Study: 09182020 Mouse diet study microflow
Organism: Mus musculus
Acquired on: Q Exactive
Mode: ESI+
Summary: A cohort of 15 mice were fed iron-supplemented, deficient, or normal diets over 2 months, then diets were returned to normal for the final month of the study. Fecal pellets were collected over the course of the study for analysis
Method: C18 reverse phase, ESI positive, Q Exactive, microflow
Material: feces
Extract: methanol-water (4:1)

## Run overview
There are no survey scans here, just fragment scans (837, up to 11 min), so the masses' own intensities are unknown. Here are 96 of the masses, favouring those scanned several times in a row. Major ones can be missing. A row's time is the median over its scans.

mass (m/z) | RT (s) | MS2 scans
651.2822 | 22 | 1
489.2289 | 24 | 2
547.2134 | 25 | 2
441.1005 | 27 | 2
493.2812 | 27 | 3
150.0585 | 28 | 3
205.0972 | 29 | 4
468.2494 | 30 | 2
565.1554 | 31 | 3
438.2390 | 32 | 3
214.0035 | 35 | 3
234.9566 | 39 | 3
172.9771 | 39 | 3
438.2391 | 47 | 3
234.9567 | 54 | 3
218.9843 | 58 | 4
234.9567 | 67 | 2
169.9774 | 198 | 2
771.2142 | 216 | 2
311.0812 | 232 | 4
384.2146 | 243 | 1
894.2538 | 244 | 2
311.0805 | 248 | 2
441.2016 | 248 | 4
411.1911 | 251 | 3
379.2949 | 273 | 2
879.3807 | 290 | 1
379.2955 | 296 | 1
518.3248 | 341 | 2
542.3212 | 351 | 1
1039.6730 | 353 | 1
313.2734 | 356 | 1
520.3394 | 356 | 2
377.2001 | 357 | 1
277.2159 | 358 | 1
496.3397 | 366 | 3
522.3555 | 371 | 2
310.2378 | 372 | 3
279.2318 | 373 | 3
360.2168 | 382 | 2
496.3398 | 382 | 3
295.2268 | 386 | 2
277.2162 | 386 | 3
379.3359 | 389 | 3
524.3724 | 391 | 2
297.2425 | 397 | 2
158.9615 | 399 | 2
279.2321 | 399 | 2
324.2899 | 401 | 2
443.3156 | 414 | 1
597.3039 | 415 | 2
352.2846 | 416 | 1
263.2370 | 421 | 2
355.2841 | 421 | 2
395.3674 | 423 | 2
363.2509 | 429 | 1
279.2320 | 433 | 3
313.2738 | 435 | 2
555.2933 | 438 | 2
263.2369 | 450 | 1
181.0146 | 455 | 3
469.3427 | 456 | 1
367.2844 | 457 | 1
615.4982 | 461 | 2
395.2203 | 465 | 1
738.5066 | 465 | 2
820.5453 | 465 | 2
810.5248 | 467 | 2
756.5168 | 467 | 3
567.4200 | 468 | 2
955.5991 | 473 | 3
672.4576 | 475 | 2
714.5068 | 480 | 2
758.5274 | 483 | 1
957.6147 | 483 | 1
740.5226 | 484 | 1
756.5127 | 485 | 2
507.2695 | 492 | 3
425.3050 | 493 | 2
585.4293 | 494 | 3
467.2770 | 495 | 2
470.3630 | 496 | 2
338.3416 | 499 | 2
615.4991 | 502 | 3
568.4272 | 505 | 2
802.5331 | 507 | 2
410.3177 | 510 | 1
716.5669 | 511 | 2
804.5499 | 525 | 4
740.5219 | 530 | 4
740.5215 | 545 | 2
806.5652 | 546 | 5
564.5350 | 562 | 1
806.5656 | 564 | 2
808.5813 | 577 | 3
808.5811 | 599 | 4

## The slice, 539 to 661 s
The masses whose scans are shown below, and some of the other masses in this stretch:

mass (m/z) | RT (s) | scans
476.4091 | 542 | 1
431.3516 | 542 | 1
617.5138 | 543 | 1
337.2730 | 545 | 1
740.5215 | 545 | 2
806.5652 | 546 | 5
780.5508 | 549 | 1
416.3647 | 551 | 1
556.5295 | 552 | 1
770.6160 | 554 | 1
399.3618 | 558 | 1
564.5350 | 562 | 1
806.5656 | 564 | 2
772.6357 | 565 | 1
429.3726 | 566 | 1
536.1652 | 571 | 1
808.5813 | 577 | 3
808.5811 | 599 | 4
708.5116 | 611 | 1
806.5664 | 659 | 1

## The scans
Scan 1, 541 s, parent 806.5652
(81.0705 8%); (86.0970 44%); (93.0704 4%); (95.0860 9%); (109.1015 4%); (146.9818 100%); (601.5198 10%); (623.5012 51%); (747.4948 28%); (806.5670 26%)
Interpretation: C44H82NNaO8P+; most likely C44H82NO8P as [M+Na]+. No structure assigned. Estimated probability 0.83. Likely class: Glycerophospholipids.
Peak assignments:
  81.0705: C6H9+
  86.0970: C5H12N+
  93.0704: C7H9+
  95.0860: C7H11+
  109.1015: C8H13+
  146.9818: C2H5NaO4P+
  747.4948: C41H73NaO8P+ loss of C3H9N
  806.5670: C44H82NNaO8P+ (precursor)

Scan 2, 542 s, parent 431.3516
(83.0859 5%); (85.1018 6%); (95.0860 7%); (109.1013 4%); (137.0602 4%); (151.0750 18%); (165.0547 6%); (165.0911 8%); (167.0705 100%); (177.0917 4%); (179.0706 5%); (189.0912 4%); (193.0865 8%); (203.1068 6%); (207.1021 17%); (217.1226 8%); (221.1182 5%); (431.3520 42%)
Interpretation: Composition C28H47O3+; not identified further. Estimated probability 0.99.
Peak assignments:
  83.0859: C6H11+
  85.1018: C6H13+
  95.0860: C7H11+
  109.1013: C8H13+
  137.0602: C8H9O2+
  151.0750: C9H11O2+
  165.0547: C9H9O3+
  165.0911: C10H13O2+
  167.0705: C9H11O3+
  177.0917: C11H13O2+
  179.0706: C10H11O3+
  189.0912: C12H13O2+
  193.0865: C11H13O3+
  203.1068: C13H15O2+
  207.1021: C12H15O3+
  217.1226: C14H17O2+
  221.1182: C13H17O3+
  431.3520: C28H47O3+ (precursor)

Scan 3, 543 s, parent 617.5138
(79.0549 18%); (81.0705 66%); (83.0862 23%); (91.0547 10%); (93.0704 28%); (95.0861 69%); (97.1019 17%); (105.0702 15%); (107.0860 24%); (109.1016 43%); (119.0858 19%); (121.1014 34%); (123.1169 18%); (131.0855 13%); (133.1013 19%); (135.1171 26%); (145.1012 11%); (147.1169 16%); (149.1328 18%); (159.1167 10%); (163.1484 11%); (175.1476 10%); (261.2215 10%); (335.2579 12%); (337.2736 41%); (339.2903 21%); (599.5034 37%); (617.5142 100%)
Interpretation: Tentative composition C39H69O5+. Estimated probability 0.70.
Peak assignments:
  79.0549: C6H7+
  81.0705: C6H9+
  83.0862: C6H11+
  91.0547: C7H7+
  93.0704: C7H9+
  95.0861: C7H11+
  97.1019: C7H13+
  105.0702: C8H9+
  107.0860: C8H11+
  109.1016: C8H13+
  119.0858: C9H11+
  123.1169: C9H15+
  131.0855: C10H11+
  133.1013: C10H13+
  135.1171: C10H15+
  145.1012: C11H13+
  147.1169: C11H15+
  149.1328: C11H17+
  159.1167: C12H15+
  163.1484: C12H19+
  261.2215: C18H29O+
  339.2903: C21H39O3+
  599.5034: C39H67O4+ loss of H2O
  617.5142: C39H69O5+ (precursor)

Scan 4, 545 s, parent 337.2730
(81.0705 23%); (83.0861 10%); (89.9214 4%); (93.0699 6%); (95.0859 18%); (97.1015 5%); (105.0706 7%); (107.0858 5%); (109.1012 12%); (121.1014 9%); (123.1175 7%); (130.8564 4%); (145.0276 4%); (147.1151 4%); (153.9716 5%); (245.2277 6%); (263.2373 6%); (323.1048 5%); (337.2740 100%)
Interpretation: A weak lead: MG 18:2, C21H38O4, [M+H-H2O]+. Estimated probability 0.55.
Peak assignments:
  81.0705: C6H9+
  83.0861: C6H11+
  93.0699: C7H9+
  95.0859: C7H11+
  97.1015: C7H13+
  105.0706: C8H9+
  107.0858: C8H11+
  109.1012: C8H13+
  123.1175: C9H15+
  245.2277: C18H29+ loss of C3H8O3
  263.2373: C18H31O+ loss of C3H6O2
  337.2740: C21H37O3+ (precursor)

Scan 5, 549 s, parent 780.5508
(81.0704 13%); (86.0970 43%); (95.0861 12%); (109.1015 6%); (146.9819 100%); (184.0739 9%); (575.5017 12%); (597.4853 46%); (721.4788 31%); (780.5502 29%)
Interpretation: C42H80NNaO8P+; most likely C42H80NO8P as [M+Na]+. No structure assigned. Estimated probability 0.99. Likely class: Glycerophospholipids.
Peak assignments:
  81.0704: C6H9+
  86.0970: C5H12N+
  95.0861: C7H11+
  109.1015: C8H13+
  146.9819: C2H5NaO4P+
  575.5017: C35H68NaO4+
  721.4788: C39H71NaO8P+ loss of C3H9N
  780.5502: C42H80NNaO8P+ (precursor)

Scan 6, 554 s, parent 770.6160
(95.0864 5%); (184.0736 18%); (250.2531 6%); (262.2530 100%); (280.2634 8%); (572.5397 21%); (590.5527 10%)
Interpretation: C44H84NO9+; most likely C44H83NO9 as [M+H]+. No structure assigned. Estimated probability 0.95. Likely class: Sphingolipids.
Peak assignments:
  95.0864: C7H11+
  250.2531: C17H32N+
  262.2530: C18H32N+
  590.5527: C38H72NO3+

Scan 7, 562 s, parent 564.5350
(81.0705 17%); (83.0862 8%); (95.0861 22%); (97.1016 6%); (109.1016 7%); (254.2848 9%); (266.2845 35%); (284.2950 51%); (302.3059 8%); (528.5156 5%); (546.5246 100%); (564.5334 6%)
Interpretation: A weak lead: Cer 36:2;O2, C36H69NO3, [M+H]+. Estimated probability 0.63.
Peak assignments:
  81.0705: C6H9+
  83.0862: C6H11+
  95.0861: C7H11+
  97.1016: C7H13+
  109.1016: C8H13+
  254.2848: C17H36N+
  266.2845: C18H36N+
  284.2950: C18H38NO+
  302.3059: C18H40NO2+
  528.5156: C36H66NO+ loss of 2 H2O
  546.5246: C36H68NO2+ loss of H2O
  564.5334: C36H70NO3+ (precursor)

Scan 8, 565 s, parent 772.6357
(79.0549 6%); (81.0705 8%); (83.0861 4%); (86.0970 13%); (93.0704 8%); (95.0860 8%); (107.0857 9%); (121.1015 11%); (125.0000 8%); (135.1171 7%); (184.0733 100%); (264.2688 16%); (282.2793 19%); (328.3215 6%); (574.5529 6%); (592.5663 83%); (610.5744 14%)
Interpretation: By mass alone: 135.1171 C10H15+, 107.0857 C8H11+, 95.0860 C7H11+, 93.0704 C7H9+, 86.0970 C5H12N+, 81.0705 C6H9+, 79.0549 C6H7+.

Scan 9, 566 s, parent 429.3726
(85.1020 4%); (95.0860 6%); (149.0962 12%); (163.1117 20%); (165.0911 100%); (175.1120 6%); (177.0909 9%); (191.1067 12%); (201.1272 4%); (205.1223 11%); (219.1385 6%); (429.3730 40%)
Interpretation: Composition C29H49O2+; not identified further. Estimated probability 0.98. Likely class: Prenol lipids.
Peak assignments:
  85.1020: C6H13+
  95.0860: C7H11+
  149.0962: C10H13O+
  163.1117: C11H15O+
  165.0911: C10H13O2+
  175.1120: C12H15O+
  177.0909: C11H13O2+
  191.1067: C12H15O2+
  201.1272: C14H17O+
  205.1223: C13H17O2+
  219.1385: C14H19O2+
  429.3730: C29H49O2+ (precursor)

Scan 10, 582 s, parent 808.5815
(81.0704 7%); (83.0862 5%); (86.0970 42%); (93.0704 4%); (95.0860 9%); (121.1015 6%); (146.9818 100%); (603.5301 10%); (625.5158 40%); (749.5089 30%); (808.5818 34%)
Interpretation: C44H84NNaO8P+; most likely C44H84NO8P as [M+Na]+. No structure assigned. Estimated probability 0.71. Likely class: Glycerophospholipids.
Peak assignments:
  81.0704: C6H9+
  83.0862: C6H11+
  86.0970: C5H12N+
  93.0704: C7H9+
  95.0860: C7H11+
  146.9818: C2H5NaO4P+
  808.5818: C44H84NNaO8P+ (precursor)

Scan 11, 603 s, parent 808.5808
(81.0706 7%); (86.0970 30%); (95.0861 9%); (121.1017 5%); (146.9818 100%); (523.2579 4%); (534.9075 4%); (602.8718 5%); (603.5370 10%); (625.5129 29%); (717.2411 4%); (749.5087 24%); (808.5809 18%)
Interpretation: C44H84NNaO8P+; most likely C44H84NO8P as [M+Na]+. No structure assigned. Estimated probability 0.71. Likely class: Glycerophospholipids.
Peak assignments:
  81.0706: C6H9+
  86.0970: C5H12N+
  95.0861: C7H11+
  146.9818: C2H5NaO4P+
  603.5370: C39H71O4+
  808.5809: C44H84NNaO8P+ (precursor)

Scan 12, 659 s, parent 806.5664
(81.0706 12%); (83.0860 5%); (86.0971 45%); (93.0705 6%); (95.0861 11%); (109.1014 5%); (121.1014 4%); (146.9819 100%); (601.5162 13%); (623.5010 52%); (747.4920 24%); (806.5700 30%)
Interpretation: C44H82NNaO8P+; most likely C44H82NO8P as [M+Na]+. No structure assigned. Estimated probability 0.82. Likely class: Glycerophospholipids.
Peak assignments:
  81.0706: C6H9+
  83.0860: C6H11+
  86.0971: C5H12N+
  93.0705: C7H9+
  95.0861: C7H11+
  109.1014: C8H13+
  146.9819: C2H5NaO4P+
  806.5700: C44H82NNaO8P+ (precursor)

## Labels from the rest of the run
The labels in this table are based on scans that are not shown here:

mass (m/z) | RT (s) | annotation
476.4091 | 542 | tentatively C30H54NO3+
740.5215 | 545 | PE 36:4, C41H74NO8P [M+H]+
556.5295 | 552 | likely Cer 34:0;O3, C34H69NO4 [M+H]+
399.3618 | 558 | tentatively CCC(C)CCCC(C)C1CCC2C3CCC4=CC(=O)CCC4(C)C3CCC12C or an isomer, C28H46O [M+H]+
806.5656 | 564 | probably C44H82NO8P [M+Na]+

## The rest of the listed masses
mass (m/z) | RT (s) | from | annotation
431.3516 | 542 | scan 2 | C28H47O3+
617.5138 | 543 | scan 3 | tentatively C39H69O5+
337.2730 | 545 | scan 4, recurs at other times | tentatively MG 18:2, C21H38O4 [M+H-H2O]+ (perhaps background, or a peak's tail)
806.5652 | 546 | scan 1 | probably C44H82NO8P [M+Na]+
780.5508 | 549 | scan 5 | probably C42H80NO8P [M+Na]+
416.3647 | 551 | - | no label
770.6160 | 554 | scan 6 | probably C44H83NO9 [M+H]+
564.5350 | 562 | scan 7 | tentatively Cer 36:2;O2, C36H69NO3 [M+H]+
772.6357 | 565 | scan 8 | no label
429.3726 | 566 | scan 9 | C29H49O2+
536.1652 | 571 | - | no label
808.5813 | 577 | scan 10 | probably C44H84NO8P [M+Na]+
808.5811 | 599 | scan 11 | probably C44H84NO8P [M+Na]+
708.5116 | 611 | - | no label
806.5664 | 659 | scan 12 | probably C44H82NO8P [M+Na]+